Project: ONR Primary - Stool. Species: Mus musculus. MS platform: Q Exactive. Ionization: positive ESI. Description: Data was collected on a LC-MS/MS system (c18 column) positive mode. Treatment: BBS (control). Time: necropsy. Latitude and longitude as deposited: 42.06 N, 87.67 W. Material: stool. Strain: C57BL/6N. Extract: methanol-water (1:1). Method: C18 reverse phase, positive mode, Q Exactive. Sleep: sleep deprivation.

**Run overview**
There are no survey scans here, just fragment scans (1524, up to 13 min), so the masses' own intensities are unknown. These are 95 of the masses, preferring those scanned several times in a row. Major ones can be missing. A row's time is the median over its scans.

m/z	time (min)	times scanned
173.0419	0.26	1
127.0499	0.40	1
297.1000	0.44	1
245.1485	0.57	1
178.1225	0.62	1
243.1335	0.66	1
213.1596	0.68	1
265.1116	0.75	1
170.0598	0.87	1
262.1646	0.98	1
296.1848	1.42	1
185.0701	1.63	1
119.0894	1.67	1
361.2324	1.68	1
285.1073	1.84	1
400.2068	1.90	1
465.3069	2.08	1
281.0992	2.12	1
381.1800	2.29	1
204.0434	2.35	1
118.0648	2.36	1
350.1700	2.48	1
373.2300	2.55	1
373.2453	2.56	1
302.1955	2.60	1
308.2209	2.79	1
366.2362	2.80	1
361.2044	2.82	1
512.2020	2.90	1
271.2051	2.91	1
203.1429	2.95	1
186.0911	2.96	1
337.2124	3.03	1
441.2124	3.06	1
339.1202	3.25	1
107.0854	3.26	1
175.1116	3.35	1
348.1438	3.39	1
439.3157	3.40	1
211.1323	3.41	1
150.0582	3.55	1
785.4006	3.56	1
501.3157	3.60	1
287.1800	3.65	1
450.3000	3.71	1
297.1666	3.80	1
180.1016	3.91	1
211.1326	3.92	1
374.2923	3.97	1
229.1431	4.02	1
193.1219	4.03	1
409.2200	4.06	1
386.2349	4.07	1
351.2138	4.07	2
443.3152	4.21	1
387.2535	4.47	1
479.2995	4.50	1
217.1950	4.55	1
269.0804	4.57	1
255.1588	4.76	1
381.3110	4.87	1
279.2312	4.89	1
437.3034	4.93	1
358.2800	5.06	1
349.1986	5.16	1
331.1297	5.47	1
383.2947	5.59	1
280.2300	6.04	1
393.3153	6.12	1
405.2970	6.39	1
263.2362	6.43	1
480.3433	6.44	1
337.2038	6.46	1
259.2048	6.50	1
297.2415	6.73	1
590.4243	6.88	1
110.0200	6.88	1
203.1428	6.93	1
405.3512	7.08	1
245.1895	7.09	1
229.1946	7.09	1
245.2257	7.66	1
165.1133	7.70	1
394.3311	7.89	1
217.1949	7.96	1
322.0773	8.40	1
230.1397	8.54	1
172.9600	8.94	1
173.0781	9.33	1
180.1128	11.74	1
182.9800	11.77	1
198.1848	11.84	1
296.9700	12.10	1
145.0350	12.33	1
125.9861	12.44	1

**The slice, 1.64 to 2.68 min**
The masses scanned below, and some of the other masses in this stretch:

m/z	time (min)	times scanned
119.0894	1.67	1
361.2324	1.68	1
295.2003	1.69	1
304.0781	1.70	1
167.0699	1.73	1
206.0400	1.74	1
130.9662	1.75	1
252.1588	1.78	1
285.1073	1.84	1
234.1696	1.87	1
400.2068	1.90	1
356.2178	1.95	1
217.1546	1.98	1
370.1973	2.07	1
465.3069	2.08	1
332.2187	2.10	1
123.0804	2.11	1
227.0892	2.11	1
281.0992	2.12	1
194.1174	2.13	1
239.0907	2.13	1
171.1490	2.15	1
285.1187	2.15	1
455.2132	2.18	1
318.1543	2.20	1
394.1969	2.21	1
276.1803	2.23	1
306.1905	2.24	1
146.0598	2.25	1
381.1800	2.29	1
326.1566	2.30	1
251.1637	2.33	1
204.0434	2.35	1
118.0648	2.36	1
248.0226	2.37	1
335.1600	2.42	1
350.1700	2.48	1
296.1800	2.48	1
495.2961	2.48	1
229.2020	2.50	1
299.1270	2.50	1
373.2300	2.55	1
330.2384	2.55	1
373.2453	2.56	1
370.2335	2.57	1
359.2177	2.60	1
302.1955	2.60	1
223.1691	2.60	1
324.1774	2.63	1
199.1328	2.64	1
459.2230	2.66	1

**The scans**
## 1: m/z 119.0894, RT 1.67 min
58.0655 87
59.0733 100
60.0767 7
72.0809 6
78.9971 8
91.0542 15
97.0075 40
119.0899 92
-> Formula: undetermined. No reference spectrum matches.

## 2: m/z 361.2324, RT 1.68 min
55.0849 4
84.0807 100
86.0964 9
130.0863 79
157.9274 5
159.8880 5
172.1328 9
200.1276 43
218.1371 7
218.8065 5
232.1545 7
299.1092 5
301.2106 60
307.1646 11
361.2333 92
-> C17H33N2O6+; most likely C17H32N2O6 as [M+H]+. No structure assigned. Estimated probability 0.82. Likely class: Carboxylic acids and derivatives.
Peak assignments:
- 361.2333: C17H33N2O6+ (precursor)
- 301.2106: C15H29N2O4+ loss of C2H4O2
- 232.1545: C11H22NO4+ loss of C6H11NO2
- 200.1276: C10H18NO3+ loss of C7H15NO3
- 172.1328: C9H18NO2+ loss of C8H15NO4
- 130.0863: C6H12NO2+
- 86.0964: C5H12N+
- 84.0807: C5H10N+

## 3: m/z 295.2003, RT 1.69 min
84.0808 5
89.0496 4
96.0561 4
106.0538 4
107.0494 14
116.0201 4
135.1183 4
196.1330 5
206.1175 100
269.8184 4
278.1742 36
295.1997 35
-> Tentative composition C16H27N2O3+. A better scan would help confirm this. Estimated probability 0.89.
Peak assignments:
- 295.1997: C16H27N2O3+ (precursor)
- 278.1742: C16H24NO3+ loss of NH3
- 206.1175: C12H16NO2+ loss of C4H11NO
- 196.1330: C11H18NO2+ loss of C5H9NO
- 107.0494: C7H7O+ loss of C9H20N2O2
- 84.0808: C5H10N+

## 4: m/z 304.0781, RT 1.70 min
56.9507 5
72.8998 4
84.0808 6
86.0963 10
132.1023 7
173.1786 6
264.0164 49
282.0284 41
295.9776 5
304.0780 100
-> By mass alone: 132.1023 C6H14NO2+, 86.0963 C5H12N+, 84.0808 C5H10N+. Formula: undetermined. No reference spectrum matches.

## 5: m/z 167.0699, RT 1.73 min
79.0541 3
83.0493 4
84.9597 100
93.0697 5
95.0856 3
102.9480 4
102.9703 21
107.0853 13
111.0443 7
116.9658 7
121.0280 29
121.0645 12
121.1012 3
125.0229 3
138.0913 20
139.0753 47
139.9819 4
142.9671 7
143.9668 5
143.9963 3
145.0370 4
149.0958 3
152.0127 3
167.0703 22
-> C9H11O3+; most likely C9H10O3 as [M+H]+. No structure assigned. Much of the strong signal is not assigned to this ion.

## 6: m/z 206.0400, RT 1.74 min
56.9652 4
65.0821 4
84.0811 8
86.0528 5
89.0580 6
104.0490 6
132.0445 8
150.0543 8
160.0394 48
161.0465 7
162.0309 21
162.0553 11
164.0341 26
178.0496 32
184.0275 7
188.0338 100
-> By mass alone: 104.0490 C7H6N+. Formula: undetermined. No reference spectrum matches.

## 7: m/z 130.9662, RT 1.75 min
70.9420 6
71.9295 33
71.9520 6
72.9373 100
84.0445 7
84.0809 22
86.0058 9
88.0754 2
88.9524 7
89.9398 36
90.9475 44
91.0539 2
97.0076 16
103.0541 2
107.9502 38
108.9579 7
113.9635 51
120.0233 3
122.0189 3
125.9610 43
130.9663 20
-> Likely inorganic or metal-containing ion. Estimated probability 0.80.

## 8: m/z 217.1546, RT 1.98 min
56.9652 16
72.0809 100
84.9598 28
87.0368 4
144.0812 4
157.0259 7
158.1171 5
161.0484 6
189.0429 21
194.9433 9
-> C10H21N2O3+; most likely C10H20N2O3 as [M+H]+. No structure assigned. Estimated probability 0.92. Likely class: Carboxylic acids and derivatives. A better scan would help confirm this.
Peak assignments:
- 158.1171: C8H16NO2+ loss of C2H5NO
- 72.0809: C4H10N+ loss of C6H11NO3
Candidates for C10H20N2O3 [M+H]+, with the chance of each:
- Valylvaline, CC(C)C(N)C(=O)NC(C(=O)O)C(C)C, p=0.15
- not listed, p=0.85

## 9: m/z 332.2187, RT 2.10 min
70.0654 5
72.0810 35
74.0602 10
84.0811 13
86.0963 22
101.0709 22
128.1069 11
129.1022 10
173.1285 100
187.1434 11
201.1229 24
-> C15H30N3O5+; most likely C15H29N3O5 as [M+H]+. No structure assigned. Estimated probability 0.99. Likely class: Carboxylic acids and derivatives.
Peak assignments:
- 201.1229: C9H17N2O3+ loss of C6H13NO2
- 187.1434: C9H19N2O2+ loss of C6H11NO3
- 173.1285: C8H17N2O2+ loss of C7H13NO3
- 129.1022: C6H13N2O+
- 128.1069: C7H14NO+
- 101.0709: C4H9N2O+
- 86.0963: C5H12N+
- 84.0811: C5H10N+
- 74.0602: C3H8NO+
- 72.0810: C4H10N+
- 70.0654: C4H8N+
Candidates for C15H29N3O5 [M+H]+, with the chance of each:
- Thr-Val-Leu, CC(C)CC(NC(=O)C(NC(=O)C(N)C(C)O)C(C)C)C(=O)O, p=0.21
- Thr-Val-Ile, CCC(C)C(NC(=O)C(NC(=O)C(N)C(C)O)C(C)C)C(=O)O, p=0.09
- not listed, p=0.70

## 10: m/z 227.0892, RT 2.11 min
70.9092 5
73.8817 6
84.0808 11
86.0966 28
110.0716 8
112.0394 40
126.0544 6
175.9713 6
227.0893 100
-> By mass alone: 84.0808 C5H10N+. Formula: undetermined. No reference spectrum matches.

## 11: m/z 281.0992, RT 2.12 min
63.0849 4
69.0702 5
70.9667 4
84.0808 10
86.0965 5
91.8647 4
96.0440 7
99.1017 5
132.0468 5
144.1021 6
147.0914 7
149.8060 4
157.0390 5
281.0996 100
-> Ion formula C10H13N6O4+; adduct and structure open. A better scan would help confirm this.

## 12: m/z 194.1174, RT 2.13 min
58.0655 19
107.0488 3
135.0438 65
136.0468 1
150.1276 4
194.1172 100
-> Tentatively (4-carboxyphenyl)methyl-trimethylazanium, C[N+](C)(C)Cc1ccc(C(=O)O)cc1 or a related isomer (C11H16NO2, [M]+). Estimated probability 0.52.
Peak assignments:
- 194.1172: C11H16NO2+ (precursor)
- 150.1276: C10H16N+ loss of CO2
- 135.0438: C8H7O2+ loss of C3H9N
- 107.0488: C7H7O+ loss of C4H9NO
- 58.0655: C3H8N+ loss of C8H8O2
Candidates for C11H16NO2 [M]+, with the chance of each:
- (4-carboxyphenyl)methyl-trimethylazanium, C[N+](C)(C)Cc1ccc(C(=O)O)cc1, p=0.50
- (3-carboxyphenyl)methyl-trimethylazanium, C[N+](C)(C)Cc1cccc(C(=O)O)c1, p=0.06
- not listed, p=0.44

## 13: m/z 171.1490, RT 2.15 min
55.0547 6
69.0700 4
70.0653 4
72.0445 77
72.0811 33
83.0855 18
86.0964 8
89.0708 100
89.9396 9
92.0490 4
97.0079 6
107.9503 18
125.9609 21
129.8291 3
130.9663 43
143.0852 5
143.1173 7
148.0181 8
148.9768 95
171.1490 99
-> [M+H]+ of C9H18N2O; best candidate, uncertain: 3-Cyclohexyl-1,1-dimethylurea, CN(C)C(=O)NC1CCCCC1. Estimated probability 0.59.
Peak assignments:
- 171.1490: C9H19N2O+ (precursor)
- 143.1173: C7H15N2O+ loss of C2H4
- 92.0490: C6H6N+
- 89.0708: C3H9N2O+ loss of C6H10
- 86.0964: C5H12N+ loss of C4H7NO
- 83.0855: C6H11+ loss of C3H8N2O
- 72.0811: C4H10N+ loss of C5H9NO
- 72.0445: C3H6NO+ loss of C6H13N
- 55.0547: C4H7+ loss of C5H12N2O
Candidates for C9H18N2O [M+H]+, with the chance of each:
- 3-Cyclohexyl-1,1-dimethylurea, CN(C)C(=O)NC1CCCCC1, p=0.59
- not listed, p=0.41

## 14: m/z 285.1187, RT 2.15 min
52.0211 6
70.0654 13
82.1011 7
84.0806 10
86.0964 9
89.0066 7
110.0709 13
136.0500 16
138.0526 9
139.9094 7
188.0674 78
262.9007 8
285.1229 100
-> Ranked ion formulas (unconfirmed): C11H17N4O5+, score 0.56. Top candidate: [M+H]+ of C11H16N4O5. Assuming C11H17N4O5+: assigned product ions: 136.0500 C6H6N3O+, 110.0709 C5H8N3+, 86.0964 C5H12N+, 84.0806 C5H10N+, 70.0654 C4H8N+. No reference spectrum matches.

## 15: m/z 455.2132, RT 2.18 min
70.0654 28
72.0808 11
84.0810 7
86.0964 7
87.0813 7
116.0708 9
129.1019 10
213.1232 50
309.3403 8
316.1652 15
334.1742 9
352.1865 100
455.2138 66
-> Tentative composition C20H31N4O8+. This ion alone may not settle the call. Estimated probability 0.84.
Peak assignments:
- 455.2138: C20H31N4O8+ (precursor)
- 352.1865: C17H26N3O5+ loss of C3H5NO3
- 334.1742: C17H24N3O4+ loss of C3H7NO4
- 316.1652: C17H22N3O3+ loss of C3H9NO5
- 213.1232: C10H17N2O3+
- 129.1019: C6H13N2O+
- 116.0708: C5H10NO2+
- 86.0964: C5H12N+
- 84.0810: C5H10N+
- 72.0808: C4H10N+
- 70.0654: C4H8N+

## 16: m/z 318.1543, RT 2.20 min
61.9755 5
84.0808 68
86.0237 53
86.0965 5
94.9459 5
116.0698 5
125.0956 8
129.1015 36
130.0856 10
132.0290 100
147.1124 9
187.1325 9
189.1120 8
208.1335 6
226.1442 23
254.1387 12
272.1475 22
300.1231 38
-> Tentative composition C14H24NO7+. The call may need more than this one scan. Estimated probability 0.67.
Peak assignments:
- 272.1475: C13H22NO5+ loss of CH2O2
- 254.1387: C13H20NO4+ loss of CH2O2 + H2O
- 226.1442: C12H20NO3+ loss of C2H4O4
- 208.1335: C12H18NO2+ loss of C2H6O5
- 189.1120: C9H17O4+ loss of C5H7NO3
- 187.1325: C10H19O3+ loss of C4H5NO4
- 132.0290: C4H6NO4+ loss of C10H18O3
- 130.0856: C6H12NO2+ loss of C8H12O5
- 125.0956: C8H13O+ loss of C6H11NO6
- 116.0698: C5H10NO2+
- 86.0965: C5H12N+
- 86.0237: C3H4NO2+
- 84.0808: C5H10N+

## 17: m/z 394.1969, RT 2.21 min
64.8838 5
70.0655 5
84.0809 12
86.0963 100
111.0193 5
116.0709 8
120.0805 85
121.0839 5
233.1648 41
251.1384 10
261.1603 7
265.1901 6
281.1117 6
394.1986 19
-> Tentatively Ile-Phe-Asp, CCC(C)C(N)C(=O)NC(Cc1ccccc1)C(=O)NC(CC(=O)O)C(=O)O or a related isomer (C19H27N3O6, [M+H]+). Estimated probability 0.51. Likely class: Carboxylic acids and derivatives.
Peak assignments:
- 394.1986: C19H28N3O6+ (precursor)
- 281.1117: C13H17N2O5+ loss of C6H11NO
- 265.1901: C15H25N2O2+ loss of C4H3NO4
- 261.1603: C15H21N2O2+ loss of C4H7NO4
- 251.1384: C13H19N2O3+ loss of C6H9NO3
- 233.1648: C14H21N2O+ loss of C5H7NO5
- 120.0805: C8H10N+
- 116.0709: C5H10NO2+
- 111.0193: C4H3N2O2+
- 86.0963: C5H12N+
- 84.0809: C5H10N+
- 70.0655: C4H8N+

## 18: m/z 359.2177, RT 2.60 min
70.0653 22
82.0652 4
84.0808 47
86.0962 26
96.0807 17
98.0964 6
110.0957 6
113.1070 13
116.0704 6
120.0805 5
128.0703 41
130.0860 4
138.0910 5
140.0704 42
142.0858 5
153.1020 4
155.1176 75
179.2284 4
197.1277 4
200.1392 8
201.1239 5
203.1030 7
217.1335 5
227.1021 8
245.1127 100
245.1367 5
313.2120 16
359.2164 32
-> C17H31N2O6+; most likely C17H30N2O6 as [M+H]+. No structure assigned. Estimated probability 0.86. Likely class: Carboxylic acids and derivatives. A better scan would help confirm this.
Peak assignments:
- 359.2164: C17H31N2O6+ (precursor)
- 313.2120: C16H29N2O4+ loss of CH2O2
- 245.1127: C10H17N2O5+ loss of C7H14O
- 227.1021: C10H15N2O4+ loss of C7H16O2
- 203.1030: C8H15N2O4+ loss of C9H16O2
- 201.1239: C9H17N2O3+ loss of C8H14O3
- 197.1277: C10H17N2O2+ loss of C7H14O4
- 155.1176: C8H15N2O+
- 142.0858: C7H12NO2+
- 140.0704: C7H10NO2+
- 138.0910: C8H12NO+
- 128.0703: C6H10NO2+
- 120.0805: C8H10N+
- 116.0704: C5H10NO2+
- 113.1070: C6H13N2+
- 110.0957: C7H12N+
- 98.0964: C6H12N+
- 96.0807: C6H10N+
- 86.0962: C5H12N+
- 84.0808: C5H10N+
- 82.0652: C5H8N+
- 70.0653: C4H8N+

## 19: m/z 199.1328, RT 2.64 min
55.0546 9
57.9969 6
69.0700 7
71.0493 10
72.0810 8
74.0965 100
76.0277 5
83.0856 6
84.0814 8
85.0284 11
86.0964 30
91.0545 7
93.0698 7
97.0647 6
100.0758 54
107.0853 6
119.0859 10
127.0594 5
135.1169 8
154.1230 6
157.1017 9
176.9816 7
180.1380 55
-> By mass alone: 154.1230 C9H16NO+, 135.1169 C10H15+, 107.0853 C8H11+, 97.0647 C6H9O+, 93.0698 C7H9+, 85.0284 C4H5O2+, 83.0856 C6H11+, 74.0965 C4H12N+, 71.0493 C4H7O+, 69.0700 C5H9+, 55.0546 C4H7+. Formula: undetermined. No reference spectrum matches.

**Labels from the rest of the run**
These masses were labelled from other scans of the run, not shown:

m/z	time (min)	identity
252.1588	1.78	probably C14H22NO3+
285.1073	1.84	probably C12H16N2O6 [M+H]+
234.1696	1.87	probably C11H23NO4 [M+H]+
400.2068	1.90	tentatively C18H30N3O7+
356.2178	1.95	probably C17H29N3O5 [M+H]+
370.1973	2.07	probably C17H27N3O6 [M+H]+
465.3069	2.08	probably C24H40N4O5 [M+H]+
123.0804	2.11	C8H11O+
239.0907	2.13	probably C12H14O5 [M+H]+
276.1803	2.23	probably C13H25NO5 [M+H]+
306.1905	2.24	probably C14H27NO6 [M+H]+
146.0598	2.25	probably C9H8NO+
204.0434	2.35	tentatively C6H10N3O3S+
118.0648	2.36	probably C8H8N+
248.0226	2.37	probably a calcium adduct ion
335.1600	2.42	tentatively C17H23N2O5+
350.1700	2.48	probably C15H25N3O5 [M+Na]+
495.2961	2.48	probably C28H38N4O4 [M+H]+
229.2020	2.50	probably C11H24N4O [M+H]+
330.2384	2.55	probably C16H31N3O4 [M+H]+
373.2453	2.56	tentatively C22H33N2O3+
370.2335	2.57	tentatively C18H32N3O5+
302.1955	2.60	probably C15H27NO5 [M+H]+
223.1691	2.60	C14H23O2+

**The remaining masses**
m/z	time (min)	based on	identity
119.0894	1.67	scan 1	unassigned
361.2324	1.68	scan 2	probably C17H32N2O6 [M+H]+
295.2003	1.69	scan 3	tentatively C16H27N2O3+
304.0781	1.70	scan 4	unassigned
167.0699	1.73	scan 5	probably C9H10O3 [M+H]+ (the spectrum may be mixed)
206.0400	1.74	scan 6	unassigned
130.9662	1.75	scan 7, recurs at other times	probably an inorganic or metal-containing ion (perhaps background, or a peak's tail)
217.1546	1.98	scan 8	probably C10H20N2O3 [M+H]+
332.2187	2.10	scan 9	probably C15H29N3O5 [M+H]+
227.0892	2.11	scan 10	unassigned
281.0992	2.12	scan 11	probably C10H13N6O4+
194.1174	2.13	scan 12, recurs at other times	tentatively (4-carboxyphenyl)methyl-trimethylazanium or an isomer, C11H16NO2 [M]+, usually a lab contaminant (perhaps background, or a peak's tail)
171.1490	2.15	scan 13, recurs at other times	tentatively 3-Cyclohexyl-1,1-dimethylurea, C9H18N2O [M+H]+ (perhaps background, or a peak's tail)
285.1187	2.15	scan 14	unassigned
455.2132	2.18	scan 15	tentatively C20H31N4O8+
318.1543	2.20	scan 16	tentatively C14H24NO7+
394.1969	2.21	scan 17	tentatively Ile-Phe-Asp or an isomer, C19H27N3O6 [M+H]+
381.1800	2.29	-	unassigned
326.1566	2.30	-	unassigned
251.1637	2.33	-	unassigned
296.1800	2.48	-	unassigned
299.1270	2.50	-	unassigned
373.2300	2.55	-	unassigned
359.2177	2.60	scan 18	probably C17H30N2O6 [M+H]+
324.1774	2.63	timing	probably [M+Na]+ of the molecule that gives 302.1955 (C15H27NO5)
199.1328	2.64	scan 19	unassigned
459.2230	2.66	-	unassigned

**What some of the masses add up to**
- At 2.60 min, 2 masses probably come from one molecule, C15H27NO5: 302.1955 [M+H]+ and 324.1774 [M+Na]+.